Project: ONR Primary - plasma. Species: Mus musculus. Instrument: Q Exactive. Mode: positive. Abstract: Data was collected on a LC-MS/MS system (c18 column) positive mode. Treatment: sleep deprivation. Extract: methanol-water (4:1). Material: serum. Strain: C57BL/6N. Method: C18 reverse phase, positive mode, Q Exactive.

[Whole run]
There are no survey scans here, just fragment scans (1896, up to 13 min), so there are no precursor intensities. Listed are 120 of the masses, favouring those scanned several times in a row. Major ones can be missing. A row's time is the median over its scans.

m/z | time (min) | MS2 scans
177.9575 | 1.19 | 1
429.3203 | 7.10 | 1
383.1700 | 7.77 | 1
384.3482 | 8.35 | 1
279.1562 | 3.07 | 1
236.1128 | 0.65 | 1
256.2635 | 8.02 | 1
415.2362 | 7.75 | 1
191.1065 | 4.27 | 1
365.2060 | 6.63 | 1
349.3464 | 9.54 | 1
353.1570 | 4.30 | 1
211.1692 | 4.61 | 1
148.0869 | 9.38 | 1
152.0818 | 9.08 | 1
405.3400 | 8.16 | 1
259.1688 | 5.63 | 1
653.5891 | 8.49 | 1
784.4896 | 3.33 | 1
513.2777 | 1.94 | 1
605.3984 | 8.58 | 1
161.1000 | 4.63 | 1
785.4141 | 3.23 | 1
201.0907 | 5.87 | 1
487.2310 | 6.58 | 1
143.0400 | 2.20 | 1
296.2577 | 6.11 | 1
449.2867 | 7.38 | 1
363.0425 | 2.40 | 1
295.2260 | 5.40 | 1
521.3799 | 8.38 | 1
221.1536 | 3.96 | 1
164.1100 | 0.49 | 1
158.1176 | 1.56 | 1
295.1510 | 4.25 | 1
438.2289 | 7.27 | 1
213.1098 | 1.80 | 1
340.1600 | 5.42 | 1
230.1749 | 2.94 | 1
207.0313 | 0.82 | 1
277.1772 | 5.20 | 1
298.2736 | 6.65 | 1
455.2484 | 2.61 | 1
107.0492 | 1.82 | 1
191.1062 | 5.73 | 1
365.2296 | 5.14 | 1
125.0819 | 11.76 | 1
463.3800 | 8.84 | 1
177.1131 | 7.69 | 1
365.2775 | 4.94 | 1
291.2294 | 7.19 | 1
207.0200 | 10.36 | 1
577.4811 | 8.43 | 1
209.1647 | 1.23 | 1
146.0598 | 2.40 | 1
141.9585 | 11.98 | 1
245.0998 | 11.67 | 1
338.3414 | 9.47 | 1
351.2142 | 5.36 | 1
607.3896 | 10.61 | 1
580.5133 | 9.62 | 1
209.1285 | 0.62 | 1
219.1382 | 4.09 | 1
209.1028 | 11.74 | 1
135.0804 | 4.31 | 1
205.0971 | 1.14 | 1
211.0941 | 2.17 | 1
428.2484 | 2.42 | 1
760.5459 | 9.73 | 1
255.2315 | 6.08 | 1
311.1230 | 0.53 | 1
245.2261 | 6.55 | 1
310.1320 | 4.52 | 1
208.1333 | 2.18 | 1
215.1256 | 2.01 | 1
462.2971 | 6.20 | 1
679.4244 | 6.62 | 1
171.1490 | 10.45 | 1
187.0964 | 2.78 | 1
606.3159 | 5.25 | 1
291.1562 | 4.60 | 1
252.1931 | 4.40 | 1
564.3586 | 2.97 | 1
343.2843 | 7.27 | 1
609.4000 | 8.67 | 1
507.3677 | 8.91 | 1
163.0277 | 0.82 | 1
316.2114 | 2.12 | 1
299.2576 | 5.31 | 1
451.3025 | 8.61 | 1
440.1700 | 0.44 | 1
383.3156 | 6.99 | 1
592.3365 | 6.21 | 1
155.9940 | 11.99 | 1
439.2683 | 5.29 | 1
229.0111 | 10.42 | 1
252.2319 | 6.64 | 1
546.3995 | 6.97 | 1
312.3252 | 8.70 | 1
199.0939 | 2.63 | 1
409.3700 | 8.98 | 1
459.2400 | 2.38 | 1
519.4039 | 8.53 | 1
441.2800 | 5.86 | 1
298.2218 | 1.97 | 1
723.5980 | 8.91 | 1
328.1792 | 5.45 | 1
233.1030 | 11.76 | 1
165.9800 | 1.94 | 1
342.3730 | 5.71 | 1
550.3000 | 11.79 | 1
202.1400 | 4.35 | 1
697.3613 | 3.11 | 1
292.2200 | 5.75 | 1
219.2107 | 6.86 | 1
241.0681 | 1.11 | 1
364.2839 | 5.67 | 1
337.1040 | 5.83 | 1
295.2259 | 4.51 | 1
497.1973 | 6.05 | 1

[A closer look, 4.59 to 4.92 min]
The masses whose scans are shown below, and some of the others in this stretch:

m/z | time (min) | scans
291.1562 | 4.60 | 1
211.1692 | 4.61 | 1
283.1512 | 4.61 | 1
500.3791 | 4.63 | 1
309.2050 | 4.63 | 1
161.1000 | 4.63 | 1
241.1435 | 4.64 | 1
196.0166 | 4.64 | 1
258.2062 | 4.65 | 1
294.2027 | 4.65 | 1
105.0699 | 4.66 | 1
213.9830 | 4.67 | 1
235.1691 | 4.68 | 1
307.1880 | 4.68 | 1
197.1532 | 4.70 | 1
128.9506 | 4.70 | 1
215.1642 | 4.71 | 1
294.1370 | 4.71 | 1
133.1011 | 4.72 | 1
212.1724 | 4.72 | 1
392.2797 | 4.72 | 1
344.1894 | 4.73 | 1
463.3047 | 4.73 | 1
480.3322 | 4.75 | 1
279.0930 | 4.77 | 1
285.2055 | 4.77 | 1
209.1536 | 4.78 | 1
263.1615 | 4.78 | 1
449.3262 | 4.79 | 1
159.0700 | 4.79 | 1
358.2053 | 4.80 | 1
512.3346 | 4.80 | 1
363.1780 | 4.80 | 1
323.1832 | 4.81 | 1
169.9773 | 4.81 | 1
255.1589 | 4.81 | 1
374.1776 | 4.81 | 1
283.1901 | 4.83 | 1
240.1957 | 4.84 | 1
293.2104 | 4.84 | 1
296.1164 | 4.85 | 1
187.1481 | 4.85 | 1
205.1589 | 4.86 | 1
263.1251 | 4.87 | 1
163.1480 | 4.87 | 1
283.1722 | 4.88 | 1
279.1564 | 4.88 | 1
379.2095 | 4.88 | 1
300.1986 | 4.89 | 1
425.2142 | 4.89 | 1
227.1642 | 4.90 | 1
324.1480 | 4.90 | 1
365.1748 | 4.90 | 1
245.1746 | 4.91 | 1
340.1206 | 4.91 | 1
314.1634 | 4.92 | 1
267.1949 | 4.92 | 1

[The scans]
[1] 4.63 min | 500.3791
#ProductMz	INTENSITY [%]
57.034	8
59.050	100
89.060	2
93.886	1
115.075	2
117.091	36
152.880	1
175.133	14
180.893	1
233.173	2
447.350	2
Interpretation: Likely PPG (8), CC(O)COC(C)COC(C)COC(C)COC(C)COC(C)COC(C)COC(C)CO (C24H50O9, [M+NH4]+). Estimated probability 0.72. Likely class: Organooxygen compounds.
Structure candidates for C24H50O9 [M+NH4]+, most likely first: 0.72 PPG (8), CC(O)COC(C)COC(C)COC(C)COC(C)COC(C)COC(C)COC(C)CO; 0.06 CC(O)COC(C)COC(C)COC(C)COCC(C)OCC(C)OCC(C)OCC(C)O; 0.22 other
Peak assignments: 57.034: C3H5O+; 59.050: C3H7O+; 117.091: C6H13O2+; 175.133: C9H19O3+

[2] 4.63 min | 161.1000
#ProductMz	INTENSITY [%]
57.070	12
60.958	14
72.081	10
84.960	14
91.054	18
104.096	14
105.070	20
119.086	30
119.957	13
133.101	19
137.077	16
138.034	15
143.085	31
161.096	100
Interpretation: Low-mass fragments fit 57.070 C4H9+. No formula scored well. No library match.

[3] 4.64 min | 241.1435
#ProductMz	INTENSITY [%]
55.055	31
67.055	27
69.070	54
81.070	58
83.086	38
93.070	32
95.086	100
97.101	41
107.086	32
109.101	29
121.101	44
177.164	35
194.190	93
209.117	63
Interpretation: Tentative composition C13H21O4+. Estimated probability 0.66.
Peak assignments: 55.055: C4H7+; 67.055: C5H7+; 69.070: C5H9+; 81.070: C6H9+; 83.086: C6H11+; 93.070: C7H9+; 95.086: C7H11+; 97.101: C7H13+; 107.086: C8H11+; 109.101: C8H13+; 121.101: C9H13+; 209.117: C12H17O3+

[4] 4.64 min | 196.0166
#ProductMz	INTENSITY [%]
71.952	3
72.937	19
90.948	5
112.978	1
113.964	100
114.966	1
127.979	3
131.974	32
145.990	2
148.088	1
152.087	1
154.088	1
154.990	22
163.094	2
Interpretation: Likely inorganic or metal-containing ion. Estimated probability 0.80.

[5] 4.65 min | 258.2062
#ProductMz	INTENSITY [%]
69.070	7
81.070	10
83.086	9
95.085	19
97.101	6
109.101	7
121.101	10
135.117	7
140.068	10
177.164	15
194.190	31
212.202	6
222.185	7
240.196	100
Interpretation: Ion C14H28NO3+, likely [M+H]+ of C14H27NO3; structure open. Estimated probability 0.99.
Structure candidates for C14H27NO3 [M+H]+, most likely first: 0.16 14-amino-14-oxotetradecanoic acid, NC(=O)CCCCCCCCCCCCC(=O)O (in silico); 0.84 other
Peak assignments: 69.070: C5H9+; 81.070: C6H9+; 83.086: C6H11+; 95.085: C7H11+; 97.101: C7H13+; 109.101: C8H13+; 121.101: C9H13+; 135.117: C10H15+; 177.164: C13H21+; 194.190: C13H24N+; 212.202: C13H26NO+; 222.185: C14H24NO+; 240.196: C14H26NO2+

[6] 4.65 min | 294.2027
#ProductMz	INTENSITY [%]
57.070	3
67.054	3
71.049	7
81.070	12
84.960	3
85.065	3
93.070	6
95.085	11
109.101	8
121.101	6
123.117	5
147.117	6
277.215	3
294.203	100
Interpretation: Tentative composition C15H29NNaO3+. This ion alone may not settle the call. Estimated probability 0.54.
Peak assignments: 57.070: C4H9+; 67.054: C5H7+; 71.049: C4H7O+; 81.070: C6H9+; 85.065: C5H9O+; 93.070: C7H9+; 95.085: C7H11+; 109.101: C8H13+; 121.101: C9H13+; 123.117: C9H15+; 147.117: C11H15+; 294.203: precursor

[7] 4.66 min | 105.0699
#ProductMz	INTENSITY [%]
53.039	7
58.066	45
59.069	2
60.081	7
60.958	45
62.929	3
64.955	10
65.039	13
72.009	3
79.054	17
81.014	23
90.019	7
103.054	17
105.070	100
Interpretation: Tentative composition C8H9+.

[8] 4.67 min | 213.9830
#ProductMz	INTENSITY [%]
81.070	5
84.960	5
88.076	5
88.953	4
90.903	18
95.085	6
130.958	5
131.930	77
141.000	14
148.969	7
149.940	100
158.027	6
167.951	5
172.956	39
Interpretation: Likely inorganic or metal-containing ion. A better scan would help confirm this. Estimated probability 0.78.

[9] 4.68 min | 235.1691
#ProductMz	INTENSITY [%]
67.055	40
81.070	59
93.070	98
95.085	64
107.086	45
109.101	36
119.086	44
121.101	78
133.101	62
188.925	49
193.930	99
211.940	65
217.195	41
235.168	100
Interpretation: The ion is C15H23O2+. Estimated probability 1.00.
Peak assignments: 67.055: C5H7+; 81.070: C6H9+; 93.070: C7H9+; 95.085: C7H11+; 107.086: C8H11+; 109.101: C8H13+; 119.086: C9H11+; 121.101: C9H13+; 133.101: C10H13+; 235.168: precursor

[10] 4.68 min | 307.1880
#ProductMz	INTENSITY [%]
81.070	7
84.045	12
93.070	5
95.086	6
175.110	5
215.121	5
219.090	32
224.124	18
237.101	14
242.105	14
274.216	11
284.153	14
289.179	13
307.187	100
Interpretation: Tentative composition C16H28NaO4+. This ion alone may not settle the call.

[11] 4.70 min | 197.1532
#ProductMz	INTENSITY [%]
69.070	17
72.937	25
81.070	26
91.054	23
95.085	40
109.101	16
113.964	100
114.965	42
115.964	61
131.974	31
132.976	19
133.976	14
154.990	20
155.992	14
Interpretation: Tentative composition C12H21O2+. Much of the strong signal is not assigned to this ion.

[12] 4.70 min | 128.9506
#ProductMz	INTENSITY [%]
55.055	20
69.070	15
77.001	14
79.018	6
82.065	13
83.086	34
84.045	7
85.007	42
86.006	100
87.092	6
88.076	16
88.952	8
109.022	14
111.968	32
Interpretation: Tentative composition C2H3Cl2O2+. The call may need more than this one scan. Much of the strong signal is not assigned to this ion.

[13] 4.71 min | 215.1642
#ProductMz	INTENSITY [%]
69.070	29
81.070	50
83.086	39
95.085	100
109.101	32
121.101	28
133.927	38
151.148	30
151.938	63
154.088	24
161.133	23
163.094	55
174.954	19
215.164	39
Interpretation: Ion C12H23O3+, likely [M+H]+ of C12H22O3; structure open. Estimated probability 0.73.
Peak assignments: 69.070: C5H9+; 81.070: C6H9+; 83.086: C6H11+; 95.085: C7H11+; 109.101: C8H13+; 121.101: C9H13+; 151.148: C11H19+; 161.133: C12H17+; 215.164: precursor

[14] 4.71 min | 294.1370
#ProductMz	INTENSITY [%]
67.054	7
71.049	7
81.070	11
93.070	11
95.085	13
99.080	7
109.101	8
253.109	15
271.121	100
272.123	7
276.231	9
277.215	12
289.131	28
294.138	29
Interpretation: Low-mass fragments fit 109.101 C8H13+, 95.085 C7H11+, 93.070 C7H9+, 81.070 C6H9+, 71.049 C4H7O+, 67.054 C5H7+. No formula scored well. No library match.

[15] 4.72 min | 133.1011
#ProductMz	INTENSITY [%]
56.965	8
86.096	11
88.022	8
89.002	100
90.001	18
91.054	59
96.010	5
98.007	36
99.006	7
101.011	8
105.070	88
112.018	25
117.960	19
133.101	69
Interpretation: Mass differences fit C2H4 to 105.070, C3H6 to 91.054. Low-mass fragments fit 105.070 C8H9+, 91.054 C7H7+. Possible markers: 91.054 (benzyl or tropylium). No formula scored well. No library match.

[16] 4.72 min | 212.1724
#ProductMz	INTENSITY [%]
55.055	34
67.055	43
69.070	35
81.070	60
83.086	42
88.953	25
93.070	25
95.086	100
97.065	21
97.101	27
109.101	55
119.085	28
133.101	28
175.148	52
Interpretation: A weak lead: FA 13:1;O, C13H24O3, [M+H-H2O]+. The selected precursor is its M+1 isotope peak. Estimated probability 0.69.

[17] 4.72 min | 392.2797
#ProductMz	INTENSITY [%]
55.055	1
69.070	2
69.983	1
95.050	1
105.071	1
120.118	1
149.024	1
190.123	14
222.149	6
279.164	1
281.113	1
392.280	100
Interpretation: Tentative composition C23H38NO4+. Estimated probability 0.77.
Peak assignments: 55.055: C4H7+; 69.070: C5H9+; 105.071: C8H9+; 149.024: C8H5O3+; 190.123: C12H16NO+; 222.149: C13H20NO2+; 392.280: precursor

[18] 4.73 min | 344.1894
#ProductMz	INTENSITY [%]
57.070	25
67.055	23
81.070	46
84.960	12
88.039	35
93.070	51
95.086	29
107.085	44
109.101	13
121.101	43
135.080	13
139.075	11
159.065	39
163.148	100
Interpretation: Ion C17H30NO4S+, likely [M+H]+ of C17H29NO4S; structure open. Estimated probability 0.71.
Peak assignments: 57.070: C4H9+; 67.055: C5H7+; 81.070: C6H9+; 88.039: C3H6NO2+; 93.070: C7H9+; 95.086: C7H11+; 107.085: C8H11+; 109.101: C8H13+; 121.101: C9H13+; 135.080: C9H11O+; 139.075: C8H11O2+; 159.065: C7H11O4+; 163.148: C12H19+

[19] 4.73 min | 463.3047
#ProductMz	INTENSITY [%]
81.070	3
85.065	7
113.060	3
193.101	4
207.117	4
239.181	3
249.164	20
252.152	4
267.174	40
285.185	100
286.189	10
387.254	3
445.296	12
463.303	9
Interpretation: Ion C27H43O6+, likely [M+H]+ of C27H42O6; structure open. Estimated probability 0.86. Likely class: Steroids and steroid derivatives.
Peak assignments: 85.065: C5H9O+; 249.164: C19H21+; 285.185: C19H25O2+; 445.296: C27H41O5+; 463.303: precursor

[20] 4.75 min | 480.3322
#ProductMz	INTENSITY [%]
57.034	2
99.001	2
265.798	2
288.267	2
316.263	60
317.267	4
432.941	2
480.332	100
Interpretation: Tentative composition C27H46NO6+. A better scan would help confirm this. Estimated probability 0.90.
Peak assignments: 316.263: C21H34NO+; 480.332: precursor

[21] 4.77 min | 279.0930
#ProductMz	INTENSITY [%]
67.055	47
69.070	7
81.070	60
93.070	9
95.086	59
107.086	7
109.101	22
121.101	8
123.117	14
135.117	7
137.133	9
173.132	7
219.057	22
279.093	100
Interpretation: The ion is C18H16OP+.

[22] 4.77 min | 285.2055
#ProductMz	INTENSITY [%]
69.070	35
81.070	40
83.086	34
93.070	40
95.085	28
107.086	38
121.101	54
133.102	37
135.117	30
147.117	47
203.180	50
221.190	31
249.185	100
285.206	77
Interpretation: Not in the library, but it fragments like Neodihydroprotolichesterinic acid (CC1C(=O)OC(CCCCCCCCCC(C)(C)C)C1C(=O)O) offset by -42.0470 = -C3H6. (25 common, 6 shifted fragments) Likely C16H28O4, observed as [M+H]+. The scaffold is a hypothesis.
Peak assignments: 69.070: C5H9+; 81.070: C6H9+; 83.086: C6H11+; 93.070: C7H9+; 95.085: C7H11+; 107.086: C8H11+; 121.101: C9H13+; 133.102: C10H13+; 135.117: C10H15+; 147.117: C11H15+; 203.180: C15H23+; 221.190: C15H25O+; 249.185: C16H25O2+; 285.206: precursor

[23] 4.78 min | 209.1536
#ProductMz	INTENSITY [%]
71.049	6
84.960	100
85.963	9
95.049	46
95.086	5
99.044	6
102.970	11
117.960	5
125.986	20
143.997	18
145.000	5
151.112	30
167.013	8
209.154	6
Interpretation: Ion C13H21O2+, likely [M+H]+ of C13H20O2; structure open. Much of the strong signal is not assigned to this ion.

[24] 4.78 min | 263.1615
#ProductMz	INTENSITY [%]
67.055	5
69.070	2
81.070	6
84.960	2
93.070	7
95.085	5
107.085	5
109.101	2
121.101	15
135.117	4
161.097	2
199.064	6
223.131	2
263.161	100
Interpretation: Tentative composition C14H24NaO3+. Estimated probability 0.82.
Peak assignments: 67.055: C5H7+; 69.070: C5H9+; 81.070: C6H9+; 93.070: C7H9+; 95.085: C7H11+; 107.085: C8H11+; 109.101: C8H13+; 121.101: C9H13+; 135.117: C10H15+; 161.097: C11H13O+; 223.131: C11H20NaO3+; 263.161: precursor

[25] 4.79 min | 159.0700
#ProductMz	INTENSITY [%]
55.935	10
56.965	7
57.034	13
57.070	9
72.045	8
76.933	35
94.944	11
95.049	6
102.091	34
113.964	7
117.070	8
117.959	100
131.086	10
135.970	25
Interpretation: Low-mass fragments fit 117.070 C9H9+, 57.070 C4H9+. No formula scored well. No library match.

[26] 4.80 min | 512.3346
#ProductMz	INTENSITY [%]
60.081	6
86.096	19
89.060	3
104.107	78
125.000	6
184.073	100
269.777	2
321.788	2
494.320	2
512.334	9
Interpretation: A weak lead: LPC 16:0;O, C24H50NO8P, [M+H]+. Estimated probability 0.99.
Peak assignments: 60.081: C3H10N+; 86.096: C5H12N+; 104.107: C5H14NO+; 125.000: C2H6O4P+; 184.073: C5H15NO4P+; 512.334: precursor

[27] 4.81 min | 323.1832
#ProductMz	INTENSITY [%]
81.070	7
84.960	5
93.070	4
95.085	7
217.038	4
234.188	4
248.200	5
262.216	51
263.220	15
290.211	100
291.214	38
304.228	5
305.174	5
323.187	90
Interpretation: Low-mass fragments fit 95.085 C7H11+, 81.070 C6H9+. No formula scored well. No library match.

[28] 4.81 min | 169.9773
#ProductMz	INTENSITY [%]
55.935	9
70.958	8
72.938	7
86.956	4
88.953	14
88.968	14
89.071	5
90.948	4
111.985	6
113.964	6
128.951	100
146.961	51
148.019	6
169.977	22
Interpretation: Likely inorganic or metal-containing ion. Estimated probability 0.80.

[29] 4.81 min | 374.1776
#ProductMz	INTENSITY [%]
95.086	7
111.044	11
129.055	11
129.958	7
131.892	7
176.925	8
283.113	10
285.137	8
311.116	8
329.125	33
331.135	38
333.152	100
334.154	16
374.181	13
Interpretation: Likely metal adduct ion. Estimated probability 0.58.

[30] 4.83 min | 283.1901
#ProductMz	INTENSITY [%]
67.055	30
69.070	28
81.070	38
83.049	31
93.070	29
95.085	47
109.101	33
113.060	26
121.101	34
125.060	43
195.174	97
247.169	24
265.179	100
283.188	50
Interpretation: The ion is C16H27O4+. Estimated probability 0.99.
Peak assignments: 67.055: C5H7+; 69.070: C5H9+; 81.070: C6H9+; 83.049: C5H7O+; 93.070: C7H9+; 95.085: C7H11+; 109.101: C8H13+; 113.060: C6H9O2+; 121.101: C9H13+; 125.060: C7H9O2+; 195.174: C13H23O+; 247.169: C16H23O2+; 265.179: C16H25O3+; 283.188: precursor

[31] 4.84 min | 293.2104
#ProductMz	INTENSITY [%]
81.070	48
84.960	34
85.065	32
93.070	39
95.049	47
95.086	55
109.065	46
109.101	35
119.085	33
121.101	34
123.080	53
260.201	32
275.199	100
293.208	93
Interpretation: The ion is C18H29O3+. Estimated probability 1.00.
Structure candidates for C18H28O3 [M+H]+, most likely first: 0.06 12,13(S)-EOTrE, CCC=CCC1OC1=CC=CCCCCCCCC(=O)O; 0.04 etherolenic acid, CCC=CC=COC=CC=CCCCCCCCC(=O)O; 0.90 other
Peak assignments: 81.070: C6H9+; 85.065: C5H9O+; 93.070: C7H9+; 95.049: C6H7O+; 95.086: C7H11+; 109.065: C7H9O+; 109.101: C8H13+; 119.085: C9H11+; 121.101: C9H13+; 123.080: C8H11O+; 293.208: precursor

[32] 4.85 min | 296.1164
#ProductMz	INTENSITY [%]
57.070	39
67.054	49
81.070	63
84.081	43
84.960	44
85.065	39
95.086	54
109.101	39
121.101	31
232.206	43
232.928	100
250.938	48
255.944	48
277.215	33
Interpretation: Low-mass fragments fit 121.101 C9H13+, 109.101 C8H13+, 95.086 C7H11+, 85.065 C5H9O+, 84.081 C5H10N+, 81.070 C6H9+, 67.054 C5H7+, 57.070 C4H9+. Possible markers: 84.081 (lysine or pipecolate immonium). No formula scored well. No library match.

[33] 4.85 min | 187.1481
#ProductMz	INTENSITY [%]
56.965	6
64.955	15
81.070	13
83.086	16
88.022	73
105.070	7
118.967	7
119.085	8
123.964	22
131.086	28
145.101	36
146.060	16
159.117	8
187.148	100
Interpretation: The ion is C14H19+. May be an in-source fragment.

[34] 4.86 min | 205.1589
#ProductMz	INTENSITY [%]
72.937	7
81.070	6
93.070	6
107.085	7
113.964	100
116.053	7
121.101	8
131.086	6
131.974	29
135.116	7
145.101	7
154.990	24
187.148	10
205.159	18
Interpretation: The ion is C14H21O+. Much of the strong signal is not assigned to this ion.

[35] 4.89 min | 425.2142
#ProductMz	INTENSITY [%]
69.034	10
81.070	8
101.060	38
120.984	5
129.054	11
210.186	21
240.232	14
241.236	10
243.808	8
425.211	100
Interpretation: Low-mass fragments fit 129.054 C6H9O3+, 101.060 C5H9O2+, 81.070 C6H9+, 69.034 C4H5O+. No formula scored well. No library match.

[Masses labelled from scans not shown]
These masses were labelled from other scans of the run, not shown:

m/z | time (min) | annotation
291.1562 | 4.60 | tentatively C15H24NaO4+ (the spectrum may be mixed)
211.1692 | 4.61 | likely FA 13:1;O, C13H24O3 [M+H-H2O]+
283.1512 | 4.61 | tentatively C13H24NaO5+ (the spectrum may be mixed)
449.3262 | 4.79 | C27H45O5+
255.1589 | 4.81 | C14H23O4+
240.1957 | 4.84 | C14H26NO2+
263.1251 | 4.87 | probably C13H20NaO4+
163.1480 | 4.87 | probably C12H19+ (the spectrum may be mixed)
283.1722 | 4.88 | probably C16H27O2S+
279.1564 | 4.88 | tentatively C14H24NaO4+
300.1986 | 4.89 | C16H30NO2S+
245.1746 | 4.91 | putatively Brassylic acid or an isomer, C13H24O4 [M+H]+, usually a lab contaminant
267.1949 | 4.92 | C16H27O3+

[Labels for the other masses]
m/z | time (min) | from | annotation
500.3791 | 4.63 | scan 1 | likely PPG (8), C24H50O9 [M+NH4]+, usually a lab contaminant
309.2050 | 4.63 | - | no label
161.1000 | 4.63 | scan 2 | no label
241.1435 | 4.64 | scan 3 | tentatively C13H21O4+
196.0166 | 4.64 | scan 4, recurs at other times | probably an inorganic or metal-containing ion (perhaps background, or a peak's tail)
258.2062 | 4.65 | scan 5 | probably C14H27NO3 [M+H]+
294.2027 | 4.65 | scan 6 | tentatively C15H29NNaO3+
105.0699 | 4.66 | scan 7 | tentatively C8H9+
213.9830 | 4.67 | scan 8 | probably an inorganic or metal-containing ion
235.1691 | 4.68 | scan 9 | C15H23O2+
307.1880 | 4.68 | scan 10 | tentatively C16H28NaO4+
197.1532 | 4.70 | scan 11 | tentatively C12H21O2+ (the spectrum may be mixed)
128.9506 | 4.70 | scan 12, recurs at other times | tentatively C2H3Cl2O2+ (the spectrum may be mixed) (perhaps background, or a peak's tail)
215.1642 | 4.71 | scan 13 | probably C12H22O3 [M+H]+
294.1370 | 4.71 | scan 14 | no label
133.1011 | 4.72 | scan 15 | no label
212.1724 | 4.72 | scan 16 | perhaps an isotope peak of C13H23O2+
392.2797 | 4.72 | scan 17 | tentatively C23H38NO4+
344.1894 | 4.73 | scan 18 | probably C17H29NO4S [M+H]+
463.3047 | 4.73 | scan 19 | probably C27H42O6 [M+H]+
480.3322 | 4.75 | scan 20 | tentatively C27H46NO6+
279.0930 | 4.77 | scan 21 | probably C18H16OP+
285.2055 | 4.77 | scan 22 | probably C16H28O4 [M+H]+
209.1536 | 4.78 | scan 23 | probably C13H20O2 [M+H]+ (the spectrum may be mixed)
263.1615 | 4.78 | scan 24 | tentatively C14H24NaO3+
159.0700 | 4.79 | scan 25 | no label
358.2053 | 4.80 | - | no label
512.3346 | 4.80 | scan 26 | tentatively LPC 16:0;O, C24H50NO8P [M+H]+
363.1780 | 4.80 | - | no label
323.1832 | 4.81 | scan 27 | no label
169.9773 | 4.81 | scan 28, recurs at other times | probably an inorganic or metal-containing ion (perhaps background, or a peak's tail)
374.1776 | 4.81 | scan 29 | probably a metal adduct ion
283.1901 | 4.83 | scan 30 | C16H27O4+
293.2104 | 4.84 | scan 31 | C18H29O3+
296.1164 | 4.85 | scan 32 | no label
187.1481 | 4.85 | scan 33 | probably C14H19+
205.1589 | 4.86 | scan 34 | probably C14H21O+ (the spectrum may be mixed)
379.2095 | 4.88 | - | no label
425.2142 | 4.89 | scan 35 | no label
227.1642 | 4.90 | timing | probably [M+H-H2O]+ of the molecule that gives 245.1746 (putatively Brassylic acid or an isomer), usually a lab contaminant
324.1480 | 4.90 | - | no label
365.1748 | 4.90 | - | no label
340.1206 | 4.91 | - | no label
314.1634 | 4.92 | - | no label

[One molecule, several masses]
- At 4.91 min, 2 masses probably come from one molecule, putatively Brassylic acid or an isomer (C13H24O4), usually a lab contaminant: 245.1746 [M+H]+ and 227.1642 [M+H-H2O]+.